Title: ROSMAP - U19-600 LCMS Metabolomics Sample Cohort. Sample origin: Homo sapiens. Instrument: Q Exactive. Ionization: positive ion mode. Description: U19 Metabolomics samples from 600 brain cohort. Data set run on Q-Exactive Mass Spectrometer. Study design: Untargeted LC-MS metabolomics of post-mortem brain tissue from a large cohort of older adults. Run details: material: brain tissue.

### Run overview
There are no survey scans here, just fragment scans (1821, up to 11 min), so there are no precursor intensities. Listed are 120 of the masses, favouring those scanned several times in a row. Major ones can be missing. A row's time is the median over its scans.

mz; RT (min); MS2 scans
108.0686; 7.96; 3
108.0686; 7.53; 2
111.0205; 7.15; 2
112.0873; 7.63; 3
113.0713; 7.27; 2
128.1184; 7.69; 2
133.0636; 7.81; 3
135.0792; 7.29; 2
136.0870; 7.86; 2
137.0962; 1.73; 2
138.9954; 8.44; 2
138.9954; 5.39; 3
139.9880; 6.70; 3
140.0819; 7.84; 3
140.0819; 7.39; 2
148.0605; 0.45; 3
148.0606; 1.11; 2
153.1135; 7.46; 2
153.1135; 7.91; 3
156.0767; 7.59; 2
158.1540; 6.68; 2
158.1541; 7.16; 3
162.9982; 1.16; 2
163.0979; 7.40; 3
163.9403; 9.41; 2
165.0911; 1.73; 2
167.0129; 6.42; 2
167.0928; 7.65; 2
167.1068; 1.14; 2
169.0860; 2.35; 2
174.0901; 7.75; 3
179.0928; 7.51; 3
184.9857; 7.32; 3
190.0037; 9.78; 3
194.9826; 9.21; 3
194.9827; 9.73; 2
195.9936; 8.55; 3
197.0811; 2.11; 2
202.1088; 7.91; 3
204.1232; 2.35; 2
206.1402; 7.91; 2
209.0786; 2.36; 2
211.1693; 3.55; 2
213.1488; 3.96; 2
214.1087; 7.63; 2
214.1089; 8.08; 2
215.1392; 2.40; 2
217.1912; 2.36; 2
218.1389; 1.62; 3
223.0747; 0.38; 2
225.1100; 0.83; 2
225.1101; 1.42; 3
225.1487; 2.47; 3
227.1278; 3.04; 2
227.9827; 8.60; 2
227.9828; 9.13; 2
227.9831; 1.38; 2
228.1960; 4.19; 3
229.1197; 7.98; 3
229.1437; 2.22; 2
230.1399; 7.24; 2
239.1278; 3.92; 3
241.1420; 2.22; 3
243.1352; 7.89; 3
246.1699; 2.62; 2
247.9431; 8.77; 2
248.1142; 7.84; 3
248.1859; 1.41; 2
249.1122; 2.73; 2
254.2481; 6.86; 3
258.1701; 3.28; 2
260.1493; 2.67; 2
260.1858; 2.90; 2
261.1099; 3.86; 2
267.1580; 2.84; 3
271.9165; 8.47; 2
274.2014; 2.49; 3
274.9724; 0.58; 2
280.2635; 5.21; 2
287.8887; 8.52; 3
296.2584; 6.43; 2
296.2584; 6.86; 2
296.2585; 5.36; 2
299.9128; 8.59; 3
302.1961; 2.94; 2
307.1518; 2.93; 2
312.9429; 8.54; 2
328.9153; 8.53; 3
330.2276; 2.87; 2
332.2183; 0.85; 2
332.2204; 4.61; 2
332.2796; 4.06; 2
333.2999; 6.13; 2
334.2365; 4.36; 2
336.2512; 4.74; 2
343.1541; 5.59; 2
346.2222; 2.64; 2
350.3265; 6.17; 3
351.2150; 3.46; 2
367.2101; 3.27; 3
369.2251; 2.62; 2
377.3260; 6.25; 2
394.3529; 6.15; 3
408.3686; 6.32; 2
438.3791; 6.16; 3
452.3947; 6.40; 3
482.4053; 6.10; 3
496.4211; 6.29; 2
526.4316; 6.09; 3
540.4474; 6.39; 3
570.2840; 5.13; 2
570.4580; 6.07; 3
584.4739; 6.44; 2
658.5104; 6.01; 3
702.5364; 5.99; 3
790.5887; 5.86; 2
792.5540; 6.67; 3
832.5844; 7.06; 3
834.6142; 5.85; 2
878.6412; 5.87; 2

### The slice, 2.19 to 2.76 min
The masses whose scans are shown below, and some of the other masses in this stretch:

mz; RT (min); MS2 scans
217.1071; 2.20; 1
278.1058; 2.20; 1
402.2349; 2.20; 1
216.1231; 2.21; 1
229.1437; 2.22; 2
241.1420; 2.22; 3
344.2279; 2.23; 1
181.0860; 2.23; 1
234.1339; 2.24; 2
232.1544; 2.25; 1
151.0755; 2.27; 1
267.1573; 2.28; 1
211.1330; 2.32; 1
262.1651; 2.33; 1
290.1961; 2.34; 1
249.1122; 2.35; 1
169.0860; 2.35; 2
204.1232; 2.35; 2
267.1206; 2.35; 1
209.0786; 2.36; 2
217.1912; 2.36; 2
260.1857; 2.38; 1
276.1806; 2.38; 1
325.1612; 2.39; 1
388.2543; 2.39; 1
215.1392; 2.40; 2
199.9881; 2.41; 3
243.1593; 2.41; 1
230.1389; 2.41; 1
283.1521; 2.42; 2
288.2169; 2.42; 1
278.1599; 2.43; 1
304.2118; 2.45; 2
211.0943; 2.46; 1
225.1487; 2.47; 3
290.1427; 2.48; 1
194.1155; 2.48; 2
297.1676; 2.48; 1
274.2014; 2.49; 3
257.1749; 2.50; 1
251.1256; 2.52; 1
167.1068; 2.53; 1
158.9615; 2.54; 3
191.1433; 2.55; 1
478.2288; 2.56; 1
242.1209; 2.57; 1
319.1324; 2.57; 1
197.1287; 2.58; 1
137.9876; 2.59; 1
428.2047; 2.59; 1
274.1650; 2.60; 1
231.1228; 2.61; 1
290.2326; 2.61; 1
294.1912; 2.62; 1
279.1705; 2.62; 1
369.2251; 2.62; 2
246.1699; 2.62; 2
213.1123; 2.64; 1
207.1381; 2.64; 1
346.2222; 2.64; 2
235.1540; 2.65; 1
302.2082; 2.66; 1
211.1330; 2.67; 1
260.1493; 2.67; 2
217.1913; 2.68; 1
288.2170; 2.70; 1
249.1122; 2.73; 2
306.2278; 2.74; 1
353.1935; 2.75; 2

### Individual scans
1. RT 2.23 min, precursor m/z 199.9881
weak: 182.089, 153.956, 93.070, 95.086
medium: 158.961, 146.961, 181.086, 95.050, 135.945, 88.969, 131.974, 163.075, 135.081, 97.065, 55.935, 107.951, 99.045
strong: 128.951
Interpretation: Likely inorganic or metal-containing ion.

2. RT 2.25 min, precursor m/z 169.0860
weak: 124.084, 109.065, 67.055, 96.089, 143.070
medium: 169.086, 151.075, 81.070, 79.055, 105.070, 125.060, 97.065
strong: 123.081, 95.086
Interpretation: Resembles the [M+H]+ spectrum of Terrein (CCCC1CC(=O)C(=O)C1=O, m/z 155.0703); the precursor differs by +CH2. Formula C9H12O3, [M+H]+. Suggests one more CH2 (methylated form or homolog). The link is tentative.
Annotated peaks: 67.055 = C5H7+; 79.055 = C6H7+; 81.070 = C6H9+; 95.086 = C7H11+; 97.065 = C6H9O+; 105.070 = C8H9+; 109.065 = C7H9O+; 123.081 = C8H11O+; 125.060 = C7H9O2+; 151.075 = C9H11O2+; 169.086 = C9H13O3+ (precursor)

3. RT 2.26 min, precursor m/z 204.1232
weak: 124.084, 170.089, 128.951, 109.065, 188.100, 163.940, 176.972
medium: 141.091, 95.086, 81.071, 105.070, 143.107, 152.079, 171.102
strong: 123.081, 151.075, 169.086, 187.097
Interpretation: Ion formula C9H18NO4+; adduct and structure open.
Annotated peaks: 81.071 = C6H9+; 95.086 = C7H11+; 105.070 = C8H9+; 109.065 = C7H9O+; 123.081 = C8H11O+; 141.091 = C8H13O2+; 143.107 = C8H15O2+; 151.075 = C9H11O2+; 169.086 = C9H13O3+; 187.097 = C9H15O4+

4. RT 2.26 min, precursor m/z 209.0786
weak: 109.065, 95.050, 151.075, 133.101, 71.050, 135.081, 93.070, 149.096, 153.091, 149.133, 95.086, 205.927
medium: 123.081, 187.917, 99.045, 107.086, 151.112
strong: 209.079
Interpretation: Low-mass fragments fit 123.081 C8H11O+, 109.065 C7H9O+, 107.086 C8H11+, 99.045 C5H7O2+, 95.086 C7H11+, 95.050 C6H7O+, 93.070 C7H9+. Formula: undetermined. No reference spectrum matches.

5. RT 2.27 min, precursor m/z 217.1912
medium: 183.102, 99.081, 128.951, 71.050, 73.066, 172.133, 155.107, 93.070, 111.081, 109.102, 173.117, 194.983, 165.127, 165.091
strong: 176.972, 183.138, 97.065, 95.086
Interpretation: Tentative composition C11H25N2O2+. This ion alone may not settle the call. Much of the strong signal is not assigned to this ion.

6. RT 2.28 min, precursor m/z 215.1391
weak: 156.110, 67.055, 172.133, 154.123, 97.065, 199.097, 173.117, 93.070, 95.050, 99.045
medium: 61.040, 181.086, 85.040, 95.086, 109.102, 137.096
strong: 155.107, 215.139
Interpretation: Likely formula C10H18N2O3 ([M+H]+, ion C10H19N2O3+).
Annotated peaks: 67.055 = C5H7+; 85.040 = C3H5N2O+; 93.070 = C7H9+; 95.050 = C6H7O+; 95.086 = C7H11+; 97.065 = C6H9O+; 99.045 = C5H7O2+; 109.102 = C8H13+; 137.096 = C9H13O+; 154.123 = C9H16NO+; 155.107 = C9H15O2+; 172.133 = C9H18NO2+; 173.117 = C9H17O3+; 215.139 = C10H19N2O3+ (precursor)

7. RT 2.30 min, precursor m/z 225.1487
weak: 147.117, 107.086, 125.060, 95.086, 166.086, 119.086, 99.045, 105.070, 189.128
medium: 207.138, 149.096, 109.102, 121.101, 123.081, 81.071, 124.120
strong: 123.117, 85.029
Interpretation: Ion formula C13H21O3+; adduct and structure open.
Annotated peaks: 81.071 = C6H9+; 85.029 = C4H5O2+; 95.086 = C7H11+; 99.045 = C5H7O2+; 105.070 = C8H9+; 107.086 = C8H11+; 109.102 = C8H13+; 119.086 = C9H11+; 121.101 = C9H13+; 123.081 = C8H11O+; 123.117 = C9H15+; 125.060 = C7H9O2+; 147.117 = C11H15+; 149.096 = C10H13O+; 189.128 = C13H17O+; 207.138 = C13H19O2+

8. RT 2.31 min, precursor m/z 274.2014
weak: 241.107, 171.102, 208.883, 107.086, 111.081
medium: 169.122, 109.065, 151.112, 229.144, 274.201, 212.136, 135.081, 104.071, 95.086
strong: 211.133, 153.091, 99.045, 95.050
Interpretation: Tentative composition C14H28NO4+.
Annotated peaks: 95.050 = C6H7O+; 95.086 = C7H11+; 99.045 = C5H7O2+; 107.086 = C8H11+; 109.065 = C7H9O+; 111.081 = C7H11O+; 135.081 = C9H11O+; 169.122 = C10H17O2+; 171.102 = C9H15O3+; 211.133 = C12H19O3+; 229.144 = C12H21O4+; 274.201 = C14H28NO4+ (precursor)

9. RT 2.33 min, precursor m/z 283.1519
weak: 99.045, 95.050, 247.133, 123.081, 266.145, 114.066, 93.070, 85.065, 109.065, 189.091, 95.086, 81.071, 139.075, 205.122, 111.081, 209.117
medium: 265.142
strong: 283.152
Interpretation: Likely formula C13H24O5 ([M+Na]+, ion C13H24NaO5+). This scan alone may not settle the call.
Annotated peaks: 81.071 = C6H9+; 85.065 = C5H9O+; 93.070 = C7H9+; 95.050 = C6H7O+; 95.086 = C7H11+; 99.045 = C5H7O2+; 109.065 = C7H9O+; 111.081 = C7H11O+; 123.081 = C8H11O+; 139.075 = C8H11O2+; 205.122 = C13H17O2+; 209.117 = C12H17O3+; 265.142 = C13H22NaO4+; 283.152 = C13H24NaO5+ (precursor)

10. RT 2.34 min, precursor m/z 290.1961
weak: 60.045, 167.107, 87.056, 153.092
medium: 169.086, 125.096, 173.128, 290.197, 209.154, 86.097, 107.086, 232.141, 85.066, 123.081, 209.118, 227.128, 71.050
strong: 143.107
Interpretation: Ion formula C14H28NO5+; adduct and structure open.
Annotated peaks: 71.050 = C4H7O+; 85.066 = C5H9O+; 107.086 = C8H11+; 123.081 = C8H11O+; 125.096 = C8H13O+; 143.107 = C8H15O2+; 153.092 = C9H13O2+; 209.118 = C12H17O3+; 209.154 = C13H21O2+; 227.128 = C12H19O4+; 290.197 = C14H28NO5+ (precursor)

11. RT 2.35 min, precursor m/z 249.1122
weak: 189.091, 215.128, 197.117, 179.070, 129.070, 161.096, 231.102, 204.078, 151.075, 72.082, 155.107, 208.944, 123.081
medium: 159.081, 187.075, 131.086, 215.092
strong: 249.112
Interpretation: Ion formula C14H17O4+; adduct and structure open.
Annotated peaks: 123.081 = C8H11O+; 129.070 = C10H9+; 131.086 = C10H11+; 151.075 = C9H11O2+; 159.081 = C11H11O+; 161.096 = C11H13O+; 179.070 = C10H11O3+; 187.075 = C12H11O2+; 189.091 = C12H13O2+; 204.078 = C12H12O3+•; 231.102 = C14H15O3+; 249.112 = C14H17O4+ (precursor)

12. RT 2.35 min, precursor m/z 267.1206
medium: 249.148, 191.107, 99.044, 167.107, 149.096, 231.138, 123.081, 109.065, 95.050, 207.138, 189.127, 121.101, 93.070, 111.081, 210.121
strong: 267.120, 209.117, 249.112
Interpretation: Likely formula C12H20O5 ([M+Na]+, ion C12H20NaO5+).
Annotated peaks: 93.070 = C7H9+; 95.050 = C6H7O+; 99.044 = C5H7O2+; 109.065 = C7H9O+; 111.081 = C7H11O+; 121.101 = C9H13+; 123.081 = C8H11O+; 149.096 = C10H13O+; 167.107 = C10H15O2+; 191.107 = C12H15O2+; 209.117 = C12H17O3+; 267.120 = C12H20NaO5+ (precursor)

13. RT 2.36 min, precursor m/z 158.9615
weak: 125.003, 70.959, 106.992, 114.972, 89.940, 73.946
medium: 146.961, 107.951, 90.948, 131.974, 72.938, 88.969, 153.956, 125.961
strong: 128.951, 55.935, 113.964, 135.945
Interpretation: Likely salt cluster ion.

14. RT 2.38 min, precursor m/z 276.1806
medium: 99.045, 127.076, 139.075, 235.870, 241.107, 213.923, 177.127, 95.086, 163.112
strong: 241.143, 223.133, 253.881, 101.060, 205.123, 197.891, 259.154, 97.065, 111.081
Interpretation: Likely formula C13H22O5 ([M+NH4]+, ion C13H26NO5+).
Annotated peaks: 95.086 = C7H11+; 97.065 = C6H9O+; 99.045 = C5H7O2+; 101.060 = C5H9O2+; 111.081 = C7H11O+; 127.076 = C7H11O2+; 139.075 = C8H11O2+; 163.112 = C11H15O+; 177.127 = C12H17O+; 205.123 = C13H17O2+; 223.133 = C13H19O3+; 241.143 = C13H21O4+; 259.154 = C13H23O5+

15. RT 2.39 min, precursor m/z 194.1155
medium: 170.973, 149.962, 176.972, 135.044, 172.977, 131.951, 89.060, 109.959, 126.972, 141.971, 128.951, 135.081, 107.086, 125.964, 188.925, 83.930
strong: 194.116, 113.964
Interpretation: Likely inorganic or metal-containing ion. This scan alone may not settle the call.

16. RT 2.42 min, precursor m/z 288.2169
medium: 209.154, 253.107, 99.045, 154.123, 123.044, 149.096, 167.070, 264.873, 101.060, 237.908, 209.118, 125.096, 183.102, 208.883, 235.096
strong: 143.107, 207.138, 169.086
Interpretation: Tentative composition C15H30NO4+.
Annotated peaks: 99.045 = C5H7O2+; 101.060 = C5H9O2+; 123.044 = C7H7O2+; 125.096 = C8H13O+; 143.107 = C8H15O2+; 149.096 = C10H13O+; 154.123 = C9H16NO+; 207.138 = C13H19O2+; 209.154 = C13H21O2+

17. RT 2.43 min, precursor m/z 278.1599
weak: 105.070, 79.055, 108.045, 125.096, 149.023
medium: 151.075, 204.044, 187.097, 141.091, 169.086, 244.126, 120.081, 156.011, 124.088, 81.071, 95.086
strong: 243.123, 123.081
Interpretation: Likely formula C12H20O6 ([M+NH4]+, ion C12H24NO6+).
Annotated peaks: 79.055 = C6H7+; 81.071 = C6H9+; 95.086 = C7H11+; 105.070 = C8H9+; 123.081 = C8H11O+; 125.096 = C8H13O+; 141.091 = C8H13O2+; 149.023 = C8H5O3+; 151.075 = C9H11O2+; 169.086 = C9H13O3+; 187.097 = C9H15O4+; 243.123 = C12H19O5+

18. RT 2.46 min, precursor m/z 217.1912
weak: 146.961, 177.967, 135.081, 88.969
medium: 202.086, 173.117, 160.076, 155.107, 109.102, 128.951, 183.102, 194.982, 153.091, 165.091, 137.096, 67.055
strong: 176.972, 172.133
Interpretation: Tentative composition C11H25N2O2+. This ion alone may not settle the call. Much of the strong signal is not assigned to this ion.

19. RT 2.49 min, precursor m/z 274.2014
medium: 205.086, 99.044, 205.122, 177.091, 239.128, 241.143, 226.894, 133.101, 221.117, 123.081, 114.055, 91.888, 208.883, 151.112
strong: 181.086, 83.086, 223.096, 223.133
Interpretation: Tentative composition C14H28NO4+. This scan alone may not settle the call. Much of the strong signal is not assigned to this ion.

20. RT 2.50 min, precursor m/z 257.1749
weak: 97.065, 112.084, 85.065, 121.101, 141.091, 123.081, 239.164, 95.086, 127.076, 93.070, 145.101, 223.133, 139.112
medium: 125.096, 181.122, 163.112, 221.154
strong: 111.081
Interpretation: Ion formula C14H25O4+; adduct and structure open.
Annotated peaks: 85.065 = C5H9O+; 93.070 = C7H9+; 95.086 = C7H11+; 97.065 = C6H9O+; 111.081 = C7H11O+; 121.101 = C9H13+; 123.081 = C8H11O+; 125.096 = C8H13O+; 127.076 = C7H11O2+; 139.112 = C9H15O+; 141.091 = C8H13O2+; 145.101 = C11H13+; 163.112 = C11H15O+; 181.122 = C11H17O2+; 221.154 = C14H21O2+; 223.133 = C13H19O3+; 239.164 = C14H23O3+

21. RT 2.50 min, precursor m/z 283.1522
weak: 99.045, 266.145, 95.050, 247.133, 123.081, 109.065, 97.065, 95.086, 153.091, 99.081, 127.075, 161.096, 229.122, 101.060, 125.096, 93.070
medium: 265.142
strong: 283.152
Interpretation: Likely formula C13H24O5 ([M+Na]+, ion C13H24NaO5+). This scan alone may not settle the call.
Annotated peaks: 93.070 = C7H9+; 95.050 = C6H7O+; 95.086 = C7H11+; 97.065 = C6H9O+; 99.045 = C5H7O2+; 99.081 = C6H11O+; 101.060 = C5H9O2+; 109.065 = C7H9O+; 123.081 = C8H11O+; 125.096 = C8H13O+; 127.075 = C7H11O2+; 153.091 = C9H13O2+; 161.096 = C11H13O+; 265.142 = C13H22NaO4+; 283.152 = C13H24NaO5+ (precursor)

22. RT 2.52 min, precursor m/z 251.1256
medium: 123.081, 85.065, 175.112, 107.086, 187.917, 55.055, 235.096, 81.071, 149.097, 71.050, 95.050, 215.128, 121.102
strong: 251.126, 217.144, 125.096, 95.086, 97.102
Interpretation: Likely formula C12H20O4 ([M+Na]+, ion C12H20NaO4+).
Annotated peaks: 55.055 = C4H7+; 71.050 = C4H7O+; 81.071 = C6H9+; 85.065 = C5H9O+; 95.050 = C6H7O+; 95.086 = C7H11+; 97.102 = C7H13+; 107.086 = C8H11+; 121.102 = C9H13+; 123.081 = C8H11O+; 125.096 = C8H13O+; 149.097 = C10H13O+; 175.112 = C12H15O+; 215.128 = C11H19O4+; 235.096 = C11H16NaO4+; 251.126 = C12H20NaO4+ (precursor)

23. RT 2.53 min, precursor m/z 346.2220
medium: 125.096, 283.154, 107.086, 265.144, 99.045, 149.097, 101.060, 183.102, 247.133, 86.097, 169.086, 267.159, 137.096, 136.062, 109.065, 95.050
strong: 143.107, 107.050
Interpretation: Tentative composition C17H32NO6+. This scan alone may not settle the call.
Annotated peaks: 95.050 = C6H7O+; 99.045 = C5H7O2+; 101.060 = C5H9O2+; 107.050 = C7H7O+; 107.086 = C8H11+; 109.065 = C7H9O+; 125.096 = C8H13O+; 137.096 = C9H13O+; 143.107 = C8H15O2+; 149.097 = C10H13O+; 169.086 = C9H13O3+; 183.102 = C10H15O3+; 247.133 = C15H19O3+; 265.144 = C15H21O4+; 267.159 = C15H23O4+; 283.154 = C15H23O5+

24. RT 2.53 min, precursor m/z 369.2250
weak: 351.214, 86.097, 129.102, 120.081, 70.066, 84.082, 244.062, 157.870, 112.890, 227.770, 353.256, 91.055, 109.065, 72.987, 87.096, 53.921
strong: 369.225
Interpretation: Neutral losses: H2O to 351.214. Low-mass fragments fit 129.102 C6H13N2O+, 120.081 C8H10N+, 109.065 C7H9O+, 86.097 C5H12N+. Commonly read as 120.081 (phenylalanine immonium), 86.097 (leucine or isoleucine immonium), though other structures fit. Ranked ion formulas (unconfirmed): C16H29N6O4+ 0.47. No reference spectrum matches.

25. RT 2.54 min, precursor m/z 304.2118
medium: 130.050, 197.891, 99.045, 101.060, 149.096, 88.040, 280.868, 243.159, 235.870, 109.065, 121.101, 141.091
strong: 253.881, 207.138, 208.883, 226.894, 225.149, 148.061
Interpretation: Tentative composition C15H30NO5+. This scan alone may not settle the call.
Annotated peaks: 99.045 = C5H7O2+; 101.060 = C5H9O2+; 109.065 = C7H9O+; 121.101 = C9H13+; 141.091 = C8H13O2+; 149.096 = C10H13O+; 207.138 = C13H19O2+; 225.149 = C13H21O3+; 243.159 = C13H23O4+

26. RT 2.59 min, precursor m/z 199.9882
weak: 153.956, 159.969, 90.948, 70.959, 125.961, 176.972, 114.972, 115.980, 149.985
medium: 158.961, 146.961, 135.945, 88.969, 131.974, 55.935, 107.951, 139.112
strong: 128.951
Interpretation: Likely inorganic or metal-containing ion.

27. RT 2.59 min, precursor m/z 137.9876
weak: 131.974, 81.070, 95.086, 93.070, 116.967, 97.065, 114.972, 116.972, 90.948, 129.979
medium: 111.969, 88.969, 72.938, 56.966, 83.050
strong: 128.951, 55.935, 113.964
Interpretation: Likely inorganic or metal-containing ion.

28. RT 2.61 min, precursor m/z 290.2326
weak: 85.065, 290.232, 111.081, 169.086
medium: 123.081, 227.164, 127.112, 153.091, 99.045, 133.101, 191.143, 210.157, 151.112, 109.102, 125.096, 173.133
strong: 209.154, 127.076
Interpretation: Tentative composition C15H32NO4+.
Annotated peaks: 85.065 = C5H9O+; 99.045 = C5H7O2+; 109.102 = C8H13+; 111.081 = C7H11O+; 123.081 = C8H11O+; 125.096 = C8H13O+; 127.076 = C7H11O2+; 127.112 = C8H15O+; 133.101 = C10H13+; 151.112 = C10H15O+; 153.091 = C9H13O2+; 173.133 = C13H17+; 191.143 = C13H19O+; 209.154 = C13H21O2+; 227.164 = C13H23O3+; 290.232 = C15H32NO4+ (precursor)

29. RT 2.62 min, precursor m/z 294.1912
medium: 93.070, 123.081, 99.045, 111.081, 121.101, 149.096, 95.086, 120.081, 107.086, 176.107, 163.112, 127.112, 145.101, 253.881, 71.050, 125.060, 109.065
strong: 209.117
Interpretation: Ion formula C13H28NO6+; adduct and structure open.
Annotated peaks: 71.050 = C4H7O+; 93.070 = C7H9+; 95.086 = C7H11+; 99.045 = C5H7O2+; 107.086 = C8H11+; 109.065 = C7H9O+; 111.081 = C7H11O+; 121.101 = C9H13+; 123.081 = C8H11O+; 125.060 = C7H9O2+; 127.112 = C8H15O+; 145.101 = C11H13+; 149.096 = C10H13O+; 163.112 = C11H15O+; 176.107 = C11H14NO+; 209.117 = C12H17O3+

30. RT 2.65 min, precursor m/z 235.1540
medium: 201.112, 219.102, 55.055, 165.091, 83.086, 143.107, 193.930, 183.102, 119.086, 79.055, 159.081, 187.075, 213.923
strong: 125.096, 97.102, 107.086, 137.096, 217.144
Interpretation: Ion formula C11H23O5+; adduct and structure open. Likely class: Fatty Acyls.
Annotated peaks: 55.055 = C4H7+; 79.055 = C6H7+; 83.086 = C6H11+; 97.102 = C7H13+; 107.086 = C8H11+; 119.086 = C9H11+; 125.096 = C8H13O+; 137.096 = C9H13O+; 143.107 = C8H15O2+; 165.091 = C10H13O2+; 183.102 = C10H15O3+; 201.112 = C10H17O4+; 217.144 = C11H21O4+

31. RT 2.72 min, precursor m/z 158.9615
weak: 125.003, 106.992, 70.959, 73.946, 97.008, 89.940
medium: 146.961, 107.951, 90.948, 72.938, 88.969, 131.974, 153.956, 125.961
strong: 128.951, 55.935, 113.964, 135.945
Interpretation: Likely salt cluster ion.

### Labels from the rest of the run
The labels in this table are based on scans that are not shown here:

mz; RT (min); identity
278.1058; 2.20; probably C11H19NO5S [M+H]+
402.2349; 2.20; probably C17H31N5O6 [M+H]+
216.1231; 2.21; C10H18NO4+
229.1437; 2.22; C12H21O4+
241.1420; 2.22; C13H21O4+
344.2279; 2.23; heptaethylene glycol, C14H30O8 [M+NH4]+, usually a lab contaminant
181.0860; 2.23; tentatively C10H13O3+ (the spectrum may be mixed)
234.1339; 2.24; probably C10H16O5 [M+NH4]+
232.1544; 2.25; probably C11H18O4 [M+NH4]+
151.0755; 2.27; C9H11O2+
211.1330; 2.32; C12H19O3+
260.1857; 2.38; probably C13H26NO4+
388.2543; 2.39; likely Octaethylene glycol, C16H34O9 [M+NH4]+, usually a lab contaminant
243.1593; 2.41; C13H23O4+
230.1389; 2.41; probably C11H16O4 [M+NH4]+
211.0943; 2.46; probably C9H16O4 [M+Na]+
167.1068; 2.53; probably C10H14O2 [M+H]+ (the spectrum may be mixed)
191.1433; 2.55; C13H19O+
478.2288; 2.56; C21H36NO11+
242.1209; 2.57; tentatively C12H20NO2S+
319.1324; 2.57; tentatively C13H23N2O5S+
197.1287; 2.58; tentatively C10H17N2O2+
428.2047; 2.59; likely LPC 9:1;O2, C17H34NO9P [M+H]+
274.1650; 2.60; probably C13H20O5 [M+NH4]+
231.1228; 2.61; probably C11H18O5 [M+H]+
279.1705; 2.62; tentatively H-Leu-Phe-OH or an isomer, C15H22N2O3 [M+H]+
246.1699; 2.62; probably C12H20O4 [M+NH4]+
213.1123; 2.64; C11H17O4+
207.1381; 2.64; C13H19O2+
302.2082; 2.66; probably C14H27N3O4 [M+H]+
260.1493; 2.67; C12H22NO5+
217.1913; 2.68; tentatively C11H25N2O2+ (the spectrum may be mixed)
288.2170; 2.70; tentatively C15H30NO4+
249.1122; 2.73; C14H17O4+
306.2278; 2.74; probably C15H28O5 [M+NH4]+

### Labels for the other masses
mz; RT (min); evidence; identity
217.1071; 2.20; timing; probably [M+H]+ of the molecule that gives 234.1339 (C10H16O5)
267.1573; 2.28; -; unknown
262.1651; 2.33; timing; probably [M+NH4]+ of the molecule that gives 267.1206 (C12H20O5)
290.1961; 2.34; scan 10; C14H28NO5+
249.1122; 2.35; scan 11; C14H17O4+
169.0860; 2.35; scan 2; probably C9H12O3 [M+H]+
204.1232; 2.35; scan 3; C9H18NO4+
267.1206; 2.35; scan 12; probably C12H20O5 [M+Na]+
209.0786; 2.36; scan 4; unknown
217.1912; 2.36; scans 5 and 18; tentatively C11H25N2O2+ (the spectrum may be mixed)
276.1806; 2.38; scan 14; probably C13H22O5 [M+NH4]+
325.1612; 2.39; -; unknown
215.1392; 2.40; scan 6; probably C10H18N2O3 [M+H]+
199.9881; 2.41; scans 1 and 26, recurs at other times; probably an inorganic or metal-containing ion (perhaps background, or a peak's tail)
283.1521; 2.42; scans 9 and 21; probably C13H24O5 [M+Na]+
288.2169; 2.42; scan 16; tentatively C15H30NO4+
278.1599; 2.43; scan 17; probably C12H20O6 [M+NH4]+
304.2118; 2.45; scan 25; tentatively C15H30NO5+
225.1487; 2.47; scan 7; C13H21O3+
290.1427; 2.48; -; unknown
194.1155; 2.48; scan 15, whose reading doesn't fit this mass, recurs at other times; unknown (perhaps background, or a peak's tail)
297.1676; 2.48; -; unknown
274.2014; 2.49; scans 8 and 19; tentatively C14H28NO4+
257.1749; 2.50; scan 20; C14H25O4+
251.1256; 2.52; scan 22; probably C12H20O4 [M+Na]+
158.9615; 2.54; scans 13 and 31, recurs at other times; probably a salt cluster ion (perhaps background, or a peak's tail)
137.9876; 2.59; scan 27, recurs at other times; probably an inorganic or metal-containing ion (perhaps background, or a peak's tail)
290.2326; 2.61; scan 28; tentatively C15H32NO4+
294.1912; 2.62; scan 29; C13H28NO6+
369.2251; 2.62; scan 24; unknown
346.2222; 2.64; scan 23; tentatively C17H32NO6+
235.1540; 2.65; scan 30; C11H23O5+
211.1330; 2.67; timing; probably [M+H-H2O]+ of the molecule that gives 246.1699 (C12H20O4)
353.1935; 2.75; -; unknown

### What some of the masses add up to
- At 2.24 min, 2 masses probably come from one molecule, C10H16O5: 234.1339 [M+NH4]+ and 217.1071 [M+H]+.
- At 2.35 min, 2 masses probably come from one molecule, C12H20O5: 267.1206 [M+Na]+ and 262.1651 [M+NH4]+.
- At 2.62 min, 2 masses probably come from one molecule, C12H20O4: 246.1699 [M+NH4]+ and 211.1330 [M+H-H2O]+.